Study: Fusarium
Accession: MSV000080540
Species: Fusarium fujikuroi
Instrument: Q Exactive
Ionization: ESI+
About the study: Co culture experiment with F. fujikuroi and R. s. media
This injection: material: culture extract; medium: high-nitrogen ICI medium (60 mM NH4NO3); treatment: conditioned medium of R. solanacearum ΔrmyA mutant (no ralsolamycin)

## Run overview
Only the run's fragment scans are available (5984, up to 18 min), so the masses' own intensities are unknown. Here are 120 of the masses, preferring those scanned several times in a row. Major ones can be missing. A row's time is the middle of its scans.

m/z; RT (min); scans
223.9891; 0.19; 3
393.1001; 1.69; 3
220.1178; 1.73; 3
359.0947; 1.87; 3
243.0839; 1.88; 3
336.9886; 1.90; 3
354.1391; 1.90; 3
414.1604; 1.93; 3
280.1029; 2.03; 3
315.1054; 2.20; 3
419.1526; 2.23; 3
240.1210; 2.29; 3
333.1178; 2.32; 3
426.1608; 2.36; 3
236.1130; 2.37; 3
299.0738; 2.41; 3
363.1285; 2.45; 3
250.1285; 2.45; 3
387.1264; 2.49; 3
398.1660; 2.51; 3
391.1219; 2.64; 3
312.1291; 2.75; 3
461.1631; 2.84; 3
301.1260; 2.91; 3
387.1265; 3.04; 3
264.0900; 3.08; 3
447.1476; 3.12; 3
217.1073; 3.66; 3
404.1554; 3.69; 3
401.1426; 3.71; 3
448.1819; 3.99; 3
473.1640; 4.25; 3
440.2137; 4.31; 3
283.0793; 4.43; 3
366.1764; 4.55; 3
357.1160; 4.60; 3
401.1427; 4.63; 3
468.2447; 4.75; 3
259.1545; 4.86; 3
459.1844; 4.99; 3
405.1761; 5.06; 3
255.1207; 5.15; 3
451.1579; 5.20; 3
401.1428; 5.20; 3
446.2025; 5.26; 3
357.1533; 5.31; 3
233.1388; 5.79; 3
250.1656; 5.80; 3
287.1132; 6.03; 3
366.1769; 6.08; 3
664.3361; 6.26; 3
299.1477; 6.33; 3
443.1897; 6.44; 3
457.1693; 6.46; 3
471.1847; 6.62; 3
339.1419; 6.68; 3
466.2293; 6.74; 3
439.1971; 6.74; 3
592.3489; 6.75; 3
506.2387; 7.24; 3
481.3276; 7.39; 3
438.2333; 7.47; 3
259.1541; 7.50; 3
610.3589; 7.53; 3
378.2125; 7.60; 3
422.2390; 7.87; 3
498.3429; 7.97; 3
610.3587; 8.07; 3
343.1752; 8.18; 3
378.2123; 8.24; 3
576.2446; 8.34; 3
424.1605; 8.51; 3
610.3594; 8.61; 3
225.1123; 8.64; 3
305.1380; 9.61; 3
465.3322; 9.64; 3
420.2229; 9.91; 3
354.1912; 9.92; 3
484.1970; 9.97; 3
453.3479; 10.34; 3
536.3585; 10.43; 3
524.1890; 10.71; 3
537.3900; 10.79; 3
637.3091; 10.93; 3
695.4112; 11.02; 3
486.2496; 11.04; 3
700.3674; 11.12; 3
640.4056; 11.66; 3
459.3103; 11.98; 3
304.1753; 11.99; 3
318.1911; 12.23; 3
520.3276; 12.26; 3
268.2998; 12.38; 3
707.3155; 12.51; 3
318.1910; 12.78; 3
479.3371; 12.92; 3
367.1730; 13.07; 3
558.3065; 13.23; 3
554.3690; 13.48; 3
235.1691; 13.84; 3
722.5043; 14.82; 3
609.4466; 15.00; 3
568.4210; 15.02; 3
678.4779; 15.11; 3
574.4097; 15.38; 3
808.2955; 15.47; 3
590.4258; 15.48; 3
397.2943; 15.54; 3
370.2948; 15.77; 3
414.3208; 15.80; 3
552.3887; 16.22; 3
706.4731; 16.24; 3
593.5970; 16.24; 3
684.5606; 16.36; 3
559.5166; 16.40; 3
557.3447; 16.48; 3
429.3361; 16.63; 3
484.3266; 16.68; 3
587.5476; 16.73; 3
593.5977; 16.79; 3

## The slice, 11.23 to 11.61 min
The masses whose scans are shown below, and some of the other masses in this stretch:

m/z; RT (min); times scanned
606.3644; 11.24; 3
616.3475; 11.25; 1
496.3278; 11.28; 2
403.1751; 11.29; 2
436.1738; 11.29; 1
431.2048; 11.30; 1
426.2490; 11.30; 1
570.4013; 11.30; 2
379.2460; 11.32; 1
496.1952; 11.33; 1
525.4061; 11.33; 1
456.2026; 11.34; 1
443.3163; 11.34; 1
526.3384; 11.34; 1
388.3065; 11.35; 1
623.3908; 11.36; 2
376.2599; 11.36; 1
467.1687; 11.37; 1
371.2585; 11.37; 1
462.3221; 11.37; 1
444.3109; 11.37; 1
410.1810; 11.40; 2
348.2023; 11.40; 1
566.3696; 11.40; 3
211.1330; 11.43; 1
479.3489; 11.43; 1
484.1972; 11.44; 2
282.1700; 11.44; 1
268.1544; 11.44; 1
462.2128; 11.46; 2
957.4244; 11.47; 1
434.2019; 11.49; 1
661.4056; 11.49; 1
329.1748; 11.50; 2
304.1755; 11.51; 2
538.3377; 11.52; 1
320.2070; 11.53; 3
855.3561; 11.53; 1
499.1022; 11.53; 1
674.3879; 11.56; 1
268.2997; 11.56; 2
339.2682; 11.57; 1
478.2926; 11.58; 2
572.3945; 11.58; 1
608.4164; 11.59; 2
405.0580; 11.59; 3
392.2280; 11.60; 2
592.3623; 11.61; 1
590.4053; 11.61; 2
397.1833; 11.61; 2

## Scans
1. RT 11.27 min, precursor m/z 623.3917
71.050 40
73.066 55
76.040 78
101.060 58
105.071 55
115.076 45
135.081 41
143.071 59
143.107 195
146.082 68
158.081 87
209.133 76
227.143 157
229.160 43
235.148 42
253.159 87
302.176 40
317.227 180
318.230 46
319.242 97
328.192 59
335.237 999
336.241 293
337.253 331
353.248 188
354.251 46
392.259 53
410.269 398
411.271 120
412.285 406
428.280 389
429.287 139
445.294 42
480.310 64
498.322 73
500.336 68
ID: C33H55N2O9+; most likely C33H51NO9 as [M+NH4]+. No structure assigned. (p = 0.84). Class: Steroids and steroid derivatives.
Peak formulas, by exact mass: 71.050 C4H7O+; 73.066 C4H9O+; 76.040 C2H6NO2+; 101.060 C5H9O2+; 105.071 C8H9+; 115.076 C6H11O2+; 135.081 C9H11O+; 143.107 C8H15O2+; 146.082 C6H12NO3+; 158.081 C7H12NO3+; 209.133 C16H17+; 227.143 C16H19O+; 229.160 C16H21O+; 235.148 C18H19+; 253.159 C18H21O+; 302.176 C18H24NO3+; 317.227 C24H29+; 319.242 C24H31+; 328.192 C20H26NO3+; 335.237 C24H31O+; 337.253 C24H33O+; 353.248 C24H33O2+; 410.269 C23H38O6+•; 412.285 C26H38NO3+; 428.280 C26H38NO4+; 429.287 C23H41O7+; 498.322 C30H44NO5+

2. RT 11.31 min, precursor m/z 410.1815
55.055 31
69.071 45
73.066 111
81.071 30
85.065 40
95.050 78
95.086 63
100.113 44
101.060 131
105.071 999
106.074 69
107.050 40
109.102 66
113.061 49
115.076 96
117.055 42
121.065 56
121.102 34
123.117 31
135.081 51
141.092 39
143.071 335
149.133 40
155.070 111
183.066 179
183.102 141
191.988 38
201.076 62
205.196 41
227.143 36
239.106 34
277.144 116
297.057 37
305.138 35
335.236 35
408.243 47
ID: Tentative formulas, best first: C20H28NO8+, score 0.50. Small ions: 109.102 C8H13+, 105.071 C8H9+, 101.060 C5H9O2+, 95.086 C7H11+, 95.050 C6H7O+, 73.066 C4H9O+.

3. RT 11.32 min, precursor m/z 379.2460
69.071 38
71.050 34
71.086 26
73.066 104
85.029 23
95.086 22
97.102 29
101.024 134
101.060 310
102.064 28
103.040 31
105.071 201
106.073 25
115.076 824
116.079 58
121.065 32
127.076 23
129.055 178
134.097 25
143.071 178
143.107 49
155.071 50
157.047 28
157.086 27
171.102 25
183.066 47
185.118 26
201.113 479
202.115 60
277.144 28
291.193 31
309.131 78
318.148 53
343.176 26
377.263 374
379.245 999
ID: Small ions: 105.071 C8H9+, 101.060 C5H9O2+, 101.024 C4H5O3+, 73.066 C4H9O+.

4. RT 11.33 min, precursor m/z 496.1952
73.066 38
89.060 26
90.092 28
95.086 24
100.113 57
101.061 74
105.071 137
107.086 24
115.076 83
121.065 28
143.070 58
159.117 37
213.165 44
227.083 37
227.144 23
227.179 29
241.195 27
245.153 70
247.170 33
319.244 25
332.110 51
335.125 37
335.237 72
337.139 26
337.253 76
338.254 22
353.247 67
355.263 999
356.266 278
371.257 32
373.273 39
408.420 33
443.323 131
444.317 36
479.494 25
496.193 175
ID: The ion is C25H31NNaO8+. A better scan would help confirm this. Some main peaks are unassigned, so the spectrum may be mixed.

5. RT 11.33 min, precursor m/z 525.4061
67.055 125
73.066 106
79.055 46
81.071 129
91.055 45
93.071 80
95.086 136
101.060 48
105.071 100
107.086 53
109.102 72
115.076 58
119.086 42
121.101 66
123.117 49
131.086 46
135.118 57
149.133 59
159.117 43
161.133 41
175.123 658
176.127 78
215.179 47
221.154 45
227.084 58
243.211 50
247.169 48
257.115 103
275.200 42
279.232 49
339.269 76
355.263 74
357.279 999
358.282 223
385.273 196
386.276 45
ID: Tentative formulas, best first: C33H53N2O3+, score 0.18. Small ions: 149.133 C11H17+, 135.118 C10H15+, 121.101 C9H13+, 109.102 C8H13+, 107.086 C8H11+, 105.071 C8H9+, 95.086 C7H11+, 93.071 C7H9+, 81.071 C6H9+, 73.066 C4H9O+, 67.055 C5H7+.

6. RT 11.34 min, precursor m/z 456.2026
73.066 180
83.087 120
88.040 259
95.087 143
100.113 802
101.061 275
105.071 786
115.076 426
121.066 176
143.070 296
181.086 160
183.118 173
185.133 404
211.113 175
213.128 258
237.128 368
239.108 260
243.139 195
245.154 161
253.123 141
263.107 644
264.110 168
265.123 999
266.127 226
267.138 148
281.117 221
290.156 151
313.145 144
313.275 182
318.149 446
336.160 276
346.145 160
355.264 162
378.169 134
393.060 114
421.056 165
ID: The ion is C25H30NO7+. (p = 0.96).
Peak formulas, by exact mass: 73.066 C4H9O+; 83.087 C6H11+; 88.040 C3H6NO2+; 95.087 C7H11+; 100.113 C6H14N+; 101.061 C5H9O2+; 105.071 C8H9+; 115.076 C6H11O2+; 121.066 C8H9O+; 181.086 C10H13O3+; 183.118 C14H15+; 185.133 C14H17+; 211.113 C15H15O+; 213.128 C15H17O+; 237.128 C17H17O+; 239.108 C16H15O2+; 243.139 C16H19O2+; 245.154 C16H21O2+; 253.123 C17H17O2+; 263.107 C18H15O2+; 265.123 C18H17O2+; 267.138 C18H19O2+; 281.117 C18H17O3+; 290.156 C20H20NO+; 313.145 C19H21O4+; 318.149 C21H20NO2+; 336.160 C21H22NO3+; 346.145 C22H20NO3+

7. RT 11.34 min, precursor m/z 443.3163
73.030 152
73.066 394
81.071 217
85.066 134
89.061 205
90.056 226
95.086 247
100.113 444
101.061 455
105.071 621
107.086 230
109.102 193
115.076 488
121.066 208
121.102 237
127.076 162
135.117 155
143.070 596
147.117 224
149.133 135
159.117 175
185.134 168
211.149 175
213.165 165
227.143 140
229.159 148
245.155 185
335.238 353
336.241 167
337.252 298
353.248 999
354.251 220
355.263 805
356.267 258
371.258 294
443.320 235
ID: The ion is C28H43O4+. (p = 0.98). Class: Steroids and steroid derivatives.
Peak formulas, by exact mass: 73.030 C3H5O2+; 73.066 C4H9O+; 81.071 C6H9+; 85.066 C5H9O+; 95.086 C7H11+; 101.061 C5H9O2+; 105.071 C8H9+; 107.086 C8H11+; 109.102 C8H13+; 115.076 C6H11O2+; 121.066 C8H9O+; 121.102 C9H13+; 127.076 C7H11O2+; 135.117 C10H15+; 147.117 C11H15+; 149.133 C11H17+; 159.117 C12H15+; 185.134 C14H17+; 211.149 C16H19+; 213.165 C16H21+; 227.143 C16H19O+; 229.159 C16H21O+; 245.155 C16H21O2+; 337.252 C24H33O+; 353.248 C24H33O2+ (C4H10O2 lost); 355.263 C24H35O2+ (C4H8O2 lost); 371.258 C24H35O3+ (C4H8O lost); 443.320 precursor
Possible structures for C28H46O6 [M+H-2H2O]+ (probability): CC(CCC(=O)OCC=CCO)C1CCC2C3C(O)CC4CC(O)CCC4(C)C3CC(O)C12C (0.14); not listed (0.86)

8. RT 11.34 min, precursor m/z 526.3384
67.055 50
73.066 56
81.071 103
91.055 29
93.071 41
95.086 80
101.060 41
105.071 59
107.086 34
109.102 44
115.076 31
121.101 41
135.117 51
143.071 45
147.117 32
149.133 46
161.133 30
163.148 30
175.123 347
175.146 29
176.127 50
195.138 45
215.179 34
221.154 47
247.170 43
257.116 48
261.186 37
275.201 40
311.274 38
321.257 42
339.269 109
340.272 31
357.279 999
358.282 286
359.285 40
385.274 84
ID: Small ions: 135.117 C10H15+, 105.071 C8H9+, 95.086 C7H11+, 81.071 C6H9+, 73.066 C4H9O+.

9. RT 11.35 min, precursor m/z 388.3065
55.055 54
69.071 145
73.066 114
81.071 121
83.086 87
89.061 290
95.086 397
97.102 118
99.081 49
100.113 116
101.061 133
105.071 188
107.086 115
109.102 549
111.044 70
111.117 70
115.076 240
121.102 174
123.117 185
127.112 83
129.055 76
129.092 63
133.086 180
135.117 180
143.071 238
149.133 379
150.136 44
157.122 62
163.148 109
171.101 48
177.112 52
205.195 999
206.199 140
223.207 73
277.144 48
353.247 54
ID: C21H42NO5+; most likely C21H38O5 as [M+NH4]+. No structure assigned. (p = 0.84).
Peak formulas, by exact mass: 55.055 C4H7+; 69.071 C5H9+; 73.066 C4H9O+; 81.071 C6H9+; 83.086 C6H11+; 95.086 C7H11+; 97.102 C7H13+; 99.081 C6H11O+; 101.061 C5H9O2+; 105.071 C8H9+; 107.086 C8H11+; 109.102 C8H13+; 111.044 C6H7O2+; 111.117 C8H15+; 115.076 C6H11O2+; 121.102 C9H13+; 123.117 C9H15+; 127.112 C8H15O+; 129.055 C6H9O3+; 129.092 C7H13O2+; 135.117 C10H15+; 149.133 C11H17+; 157.122 C9H17O2+; 163.148 C12H19+; 171.101 C9H15O3+; 205.195 C15H25+; 223.207 C15H27O+

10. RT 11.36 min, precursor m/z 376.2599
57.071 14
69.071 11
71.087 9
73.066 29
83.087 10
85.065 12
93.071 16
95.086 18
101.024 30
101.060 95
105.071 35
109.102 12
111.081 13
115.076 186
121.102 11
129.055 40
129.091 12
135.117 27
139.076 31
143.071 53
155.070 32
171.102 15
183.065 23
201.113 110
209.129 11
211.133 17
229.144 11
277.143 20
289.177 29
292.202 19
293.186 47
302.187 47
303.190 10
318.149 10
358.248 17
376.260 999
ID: C21H34N3O3+; most likely C21H33N3O3 as [M+H]+. No structure assigned. (p = 0.83).
Peak formulas, by exact mass: 69.071 C5H9+; 71.087 C5H11+; 73.066 C4H9O+; 83.087 C6H11+; 85.065 C5H9O+; 93.071 C7H9+; 95.086 C7H11+; 101.024 C4H5O3+; 101.060 C5H9O2+; 105.071 C8H9+; 109.102 C8H13+; 111.081 C7H11O+; 115.076 C6H11O2+; 121.102 C9H13+; 129.055 C6H9O3+; 129.091 C7H13O2+; 135.117 C10H15+; 139.076 C8H11O2+; 155.070 C8H11O3+; 171.102 C9H15O3+; 183.065 C7H9N3O3+•; 209.129 C11H17N2O2+; 211.133 C12H19O3+; 277.143 C14H19N3O3+•; 292.202 C16H26N3O2+ (C5H8O lost); 293.186 C16H25N2O3+ (C5H9N lost); 302.187 C17H24N3O2+ (C4H10O lost); 358.248 C21H32N3O2+ (H2O lost); 376.260 precursor
Possible structures for C21H33N3O3 [M+H]+ (probability): CC(C)(C)C(=O)Nc1cc(NC(=O)C(C)(C)C)cc(NC(=O)C(C)(C)C)c1 (0.13); not listed (0.87)

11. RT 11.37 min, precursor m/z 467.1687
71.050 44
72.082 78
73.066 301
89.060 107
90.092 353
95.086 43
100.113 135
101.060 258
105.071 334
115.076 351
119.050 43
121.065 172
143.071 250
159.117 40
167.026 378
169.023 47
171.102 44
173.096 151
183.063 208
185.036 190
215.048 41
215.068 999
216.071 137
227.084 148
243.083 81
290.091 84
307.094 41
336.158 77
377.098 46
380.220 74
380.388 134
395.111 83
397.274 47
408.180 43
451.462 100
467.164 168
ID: Small ions: 105.071 C8H9+, 101.060 C5H9O2+, 100.113 C6H14N+, 90.092 C4H12NO+, 89.060 C4H9O2+, 73.066 C4H9O+, 72.082 C4H10N+.

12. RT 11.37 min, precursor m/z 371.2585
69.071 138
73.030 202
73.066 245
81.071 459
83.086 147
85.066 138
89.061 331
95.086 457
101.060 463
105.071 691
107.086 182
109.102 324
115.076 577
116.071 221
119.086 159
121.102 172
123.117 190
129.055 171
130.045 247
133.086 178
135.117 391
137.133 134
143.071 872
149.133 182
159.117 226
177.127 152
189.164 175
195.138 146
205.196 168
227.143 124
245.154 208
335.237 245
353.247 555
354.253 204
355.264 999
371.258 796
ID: The ion is C24H35O3+. (p = 0.99).
Peak formulas, by exact mass: 69.071 C5H9+; 73.030 C3H5O2+; 73.066 C4H9O+; 81.071 C6H9+; 83.086 C6H11+; 85.066 C5H9O+; 95.086 C7H11+; 101.060 C5H9O2+; 105.071 C8H9+; 107.086 C8H11+; 109.102 C8H13+; 115.076 C6H11O2+; 119.086 C9H11+; 121.102 C9H13+; 123.117 C9H15+; 129.055 C6H9O3+; 135.117 C10H15+; 137.133 C10H17+; 149.133 C11H17+; 159.117 C12H15+; 177.127 C12H17O+; 189.164 C14H21+; 195.138 C12H19O2+; 205.196 C15H25+; 227.143 C16H19O+; 245.154 C16H21O2+; 335.237 C24H31O+ (2 H2O lost); 353.247 C24H33O2+ (H2O lost); 371.258 precursor

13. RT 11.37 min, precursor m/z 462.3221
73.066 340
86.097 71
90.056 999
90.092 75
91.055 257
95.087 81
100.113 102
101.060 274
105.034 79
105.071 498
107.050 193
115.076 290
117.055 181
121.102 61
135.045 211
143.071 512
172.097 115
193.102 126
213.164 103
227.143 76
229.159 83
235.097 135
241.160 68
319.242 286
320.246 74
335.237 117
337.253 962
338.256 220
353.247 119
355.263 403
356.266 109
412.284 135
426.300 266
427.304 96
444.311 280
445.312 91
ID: The ion is C27H44NO5+. (p = 1.00). Class: Steroids and steroid derivatives.
Peak formulas, by exact mass: 73.066 C4H9O+; 86.097 C5H12N+; 90.056 C3H8NO2+; 90.092 C4H12NO+; 91.055 C7H7+; 95.087 C7H11+; 100.113 C6H14N+; 101.060 C5H9O2+; 105.034 C7H5O+; 105.071 C8H9+; 107.050 C7H7O+; 115.076 C6H11O2+; 117.055 C5H9O3+; 121.102 C9H13+; 135.045 C8H7O2+; 172.097 C8H14NO3+; 193.102 C15H13+; 213.164 C16H21+; 227.143 C16H19O+; 229.159 C16H21O+; 235.097 C13H15O4+; 241.160 C17H21O+; 319.242 C24H31+; 335.237 C24H31O+; 337.253 C24H33O+; 353.247 C24H33O2+; 355.263 C24H35O2+; 412.284 C26H38NO3+; 426.300 C27H40NO3+ (2 H2O lost); 444.311 C27H42NO4+ (H2O lost)

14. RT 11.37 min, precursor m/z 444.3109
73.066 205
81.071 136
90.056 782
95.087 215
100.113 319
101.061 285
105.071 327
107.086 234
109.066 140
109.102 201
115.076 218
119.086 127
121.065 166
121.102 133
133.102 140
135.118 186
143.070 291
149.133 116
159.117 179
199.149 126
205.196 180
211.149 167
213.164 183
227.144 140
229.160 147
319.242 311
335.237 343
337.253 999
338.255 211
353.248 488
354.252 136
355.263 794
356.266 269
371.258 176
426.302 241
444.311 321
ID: The ion is C27H42NO4+. (p = 1.00). Class: Steroids and steroid derivatives.
Peak formulas, by exact mass: 73.066 C4H9O+; 81.071 C6H9+; 90.056 C3H8NO2+; 95.087 C7H11+; 100.113 C6H14N+; 101.061 C5H9O2+; 105.071 C8H9+; 107.086 C8H11+; 109.066 C7H9O+; 109.102 C8H13+; 115.076 C6H11O2+; 119.086 C9H11+; 121.065 C8H9O+; 121.102 C9H13+; 133.102 C10H13+; 135.118 C10H15+; 149.133 C11H17+; 159.117 C12H15+; 199.149 C15H19+; 205.196 C15H25+; 211.149 C16H19+; 213.164 C16H21+; 227.144 C16H19O+; 229.160 C16H21O+; 319.242 C24H31+; 335.237 C24H31O+; 337.253 C24H33O+; 353.248 C24H33O2+ (C3H9NO2 lost); 355.263 C24H35O2+ (C3H7NO2 lost); 371.258 C24H35O3+ (C3H7NO lost); 426.302 C27H40NO3+ (H2O lost); 444.311 precursor

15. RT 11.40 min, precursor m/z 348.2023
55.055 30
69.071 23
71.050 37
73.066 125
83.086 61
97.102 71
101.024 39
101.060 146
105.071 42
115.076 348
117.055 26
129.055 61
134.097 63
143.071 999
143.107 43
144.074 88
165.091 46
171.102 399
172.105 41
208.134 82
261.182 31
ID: C16H30NO7+; most likely C16H26O7 as [M+NH4]+. No structure assigned. (p = 0.89).
Peak formulas, by exact mass: 73.066 C4H9O+; 83.086 C6H11+; 97.102 C7H13+; 101.060 C5H9O2+; 105.071 C8H9+; 115.076 C6H11O2+; 129.055 C6H9O3+; 143.107 C8H15O2+; 165.091 C10H13O2+; 171.102 C9H15O3+

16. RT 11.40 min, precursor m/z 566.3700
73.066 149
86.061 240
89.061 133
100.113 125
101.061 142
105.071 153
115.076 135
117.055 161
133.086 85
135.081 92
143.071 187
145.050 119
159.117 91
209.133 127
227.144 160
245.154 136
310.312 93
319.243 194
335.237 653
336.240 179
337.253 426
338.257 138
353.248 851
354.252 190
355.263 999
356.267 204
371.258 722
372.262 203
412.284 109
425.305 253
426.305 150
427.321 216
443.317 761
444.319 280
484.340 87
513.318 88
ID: Ion formula probably C31H52NO8+. (p = 0.52).
Peak formulas, by exact mass: 73.066 C4H9O+; 101.061 C5H9O2+; 105.071 C8H9+; 115.076 C6H11O2+; 117.055 C5H9O3+; 135.081 C9H11O+; 145.050 C6H9O4+; 159.117 C12H15+; 209.133 C16H17+; 227.144 C16H19O+; 245.154 C16H21O2+; 310.312 C20H40NO+; 355.263 C24H35O2+; 371.258 C24H35O3+; 412.284 C23H40O6+•; 425.305 C28H41O3+; 426.305 C20H44NO8+; 427.321 C28H43O3+; 443.317 C28H43O4+

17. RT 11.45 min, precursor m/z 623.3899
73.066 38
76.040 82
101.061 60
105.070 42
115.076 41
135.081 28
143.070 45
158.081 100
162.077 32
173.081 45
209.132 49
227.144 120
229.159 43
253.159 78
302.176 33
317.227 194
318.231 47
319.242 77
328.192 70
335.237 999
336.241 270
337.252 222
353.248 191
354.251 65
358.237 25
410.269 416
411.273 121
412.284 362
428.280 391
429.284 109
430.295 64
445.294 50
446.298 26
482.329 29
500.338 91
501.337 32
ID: C33H55N2O9+; most likely C33H51NO9 as [M+NH4]+. No structure assigned. (p = 0.84). Class: Steroids and steroid derivatives.
Peak formulas, by exact mass: 76.040 C2H6NO2+; 101.061 C5H9O2+; 105.070 C8H9+; 115.076 C6H11O2+; 158.081 C7H12NO3+; 173.081 C8H13O4+; 209.132 C16H17+; 227.144 C16H19O+; 229.159 C16H21O+; 253.159 C18H21O+; 317.227 C24H29+; 319.242 C24H31+; 328.192 C20H26NO3+; 335.237 C24H31O+; 337.252 C24H33O+; 353.248 C24H33O2+; 410.269 C23H38O6+•; 412.284 C26H38NO3+; 428.280 C26H38NO4+; 430.295 C26H40NO4+; 500.338 C30H46NO5+

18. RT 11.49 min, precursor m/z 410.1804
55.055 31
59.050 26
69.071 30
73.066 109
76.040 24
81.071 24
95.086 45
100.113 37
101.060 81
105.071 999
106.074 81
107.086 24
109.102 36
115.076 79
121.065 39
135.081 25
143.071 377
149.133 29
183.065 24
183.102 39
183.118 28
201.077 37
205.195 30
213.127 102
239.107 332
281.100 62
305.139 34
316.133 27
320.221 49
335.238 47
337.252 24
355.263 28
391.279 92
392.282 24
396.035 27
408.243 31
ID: Small ions: 105.071 C8H9+, 101.060 C5H9O2+, 73.066 C4H9O+.

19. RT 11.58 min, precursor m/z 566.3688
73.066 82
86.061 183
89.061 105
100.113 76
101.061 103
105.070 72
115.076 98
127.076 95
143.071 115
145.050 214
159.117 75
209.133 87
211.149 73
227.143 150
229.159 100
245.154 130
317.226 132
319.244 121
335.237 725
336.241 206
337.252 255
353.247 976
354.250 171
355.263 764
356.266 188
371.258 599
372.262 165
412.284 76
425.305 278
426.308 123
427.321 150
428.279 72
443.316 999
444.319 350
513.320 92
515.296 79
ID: Ion formula probably C31H52NO8+. (p = 0.52).
Peak formulas, by exact mass: 73.066 C4H9O+; 101.061 C5H9O2+; 105.070 C8H9+; 115.076 C6H11O2+; 127.076 C7H11O2+; 145.050 C6H9O4+; 159.117 C12H15+; 209.133 C16H17+; 211.149 C16H19+; 227.143 C16H19O+; 229.159 C16H21O+; 245.154 C16H21O2+; 355.263 C24H35O2+; 371.258 C24H35O3+; 425.305 C28H41O3+; 427.321 C28H43O3+; 443.316 C28H43O4+; 513.320 C31H45O6+ (2 H2O + NH3 lost)

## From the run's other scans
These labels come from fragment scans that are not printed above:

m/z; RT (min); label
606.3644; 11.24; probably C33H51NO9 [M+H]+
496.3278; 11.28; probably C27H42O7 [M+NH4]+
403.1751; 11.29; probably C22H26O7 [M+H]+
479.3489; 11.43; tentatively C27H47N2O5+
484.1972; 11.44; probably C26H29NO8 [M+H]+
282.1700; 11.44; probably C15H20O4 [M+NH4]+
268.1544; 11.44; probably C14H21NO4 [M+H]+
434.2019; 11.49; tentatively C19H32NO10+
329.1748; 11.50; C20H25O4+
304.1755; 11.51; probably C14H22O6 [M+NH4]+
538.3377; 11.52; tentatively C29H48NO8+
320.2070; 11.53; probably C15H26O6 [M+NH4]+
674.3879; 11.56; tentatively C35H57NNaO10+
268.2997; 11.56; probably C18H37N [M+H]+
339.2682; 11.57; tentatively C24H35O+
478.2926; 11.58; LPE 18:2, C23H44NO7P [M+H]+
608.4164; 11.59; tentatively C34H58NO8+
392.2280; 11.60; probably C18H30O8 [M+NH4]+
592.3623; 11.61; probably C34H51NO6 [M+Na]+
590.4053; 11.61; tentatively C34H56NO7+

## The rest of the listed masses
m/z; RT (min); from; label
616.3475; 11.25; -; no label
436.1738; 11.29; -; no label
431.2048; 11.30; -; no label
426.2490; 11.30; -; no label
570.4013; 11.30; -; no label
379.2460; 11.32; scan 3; no label
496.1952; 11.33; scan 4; probably C25H31NNaO8+ (the spectrum may be mixed)
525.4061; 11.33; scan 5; no label
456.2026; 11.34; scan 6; C25H30NO7+
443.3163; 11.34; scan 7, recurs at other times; C28H43O4+ (perhaps background, or a peak's tail)
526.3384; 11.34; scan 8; no label
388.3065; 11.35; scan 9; probably C21H38O5 [M+NH4]+
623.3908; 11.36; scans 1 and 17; probably C33H51NO9 [M+NH4]+
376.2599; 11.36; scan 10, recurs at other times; probably C21H33N3O3 [M+H]+ (perhaps background, or a peak's tail)
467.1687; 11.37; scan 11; no label
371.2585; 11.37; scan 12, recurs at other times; C24H35O3+ (perhaps background, or a peak's tail)
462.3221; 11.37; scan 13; C27H44NO5+
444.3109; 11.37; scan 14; C27H42NO4+
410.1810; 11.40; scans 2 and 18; no label
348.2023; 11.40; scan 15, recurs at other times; probably C16H26O7 [M+NH4]+ (perhaps background, or a peak's tail)
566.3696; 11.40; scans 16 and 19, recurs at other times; tentatively C31H52NO8+ (perhaps background, or a peak's tail)
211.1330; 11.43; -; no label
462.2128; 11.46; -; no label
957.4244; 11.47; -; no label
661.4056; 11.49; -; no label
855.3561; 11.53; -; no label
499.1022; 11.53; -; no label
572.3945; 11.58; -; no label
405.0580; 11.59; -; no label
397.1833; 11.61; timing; probably [M+Na]+ of the molecule that gives 392.2280 (C18H30O8)

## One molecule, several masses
- At 11.60 min, 2 masses probably come from one molecule, C18H30O8: 392.2280 [M+NH4]+ and 397.1833 [M+Na]+.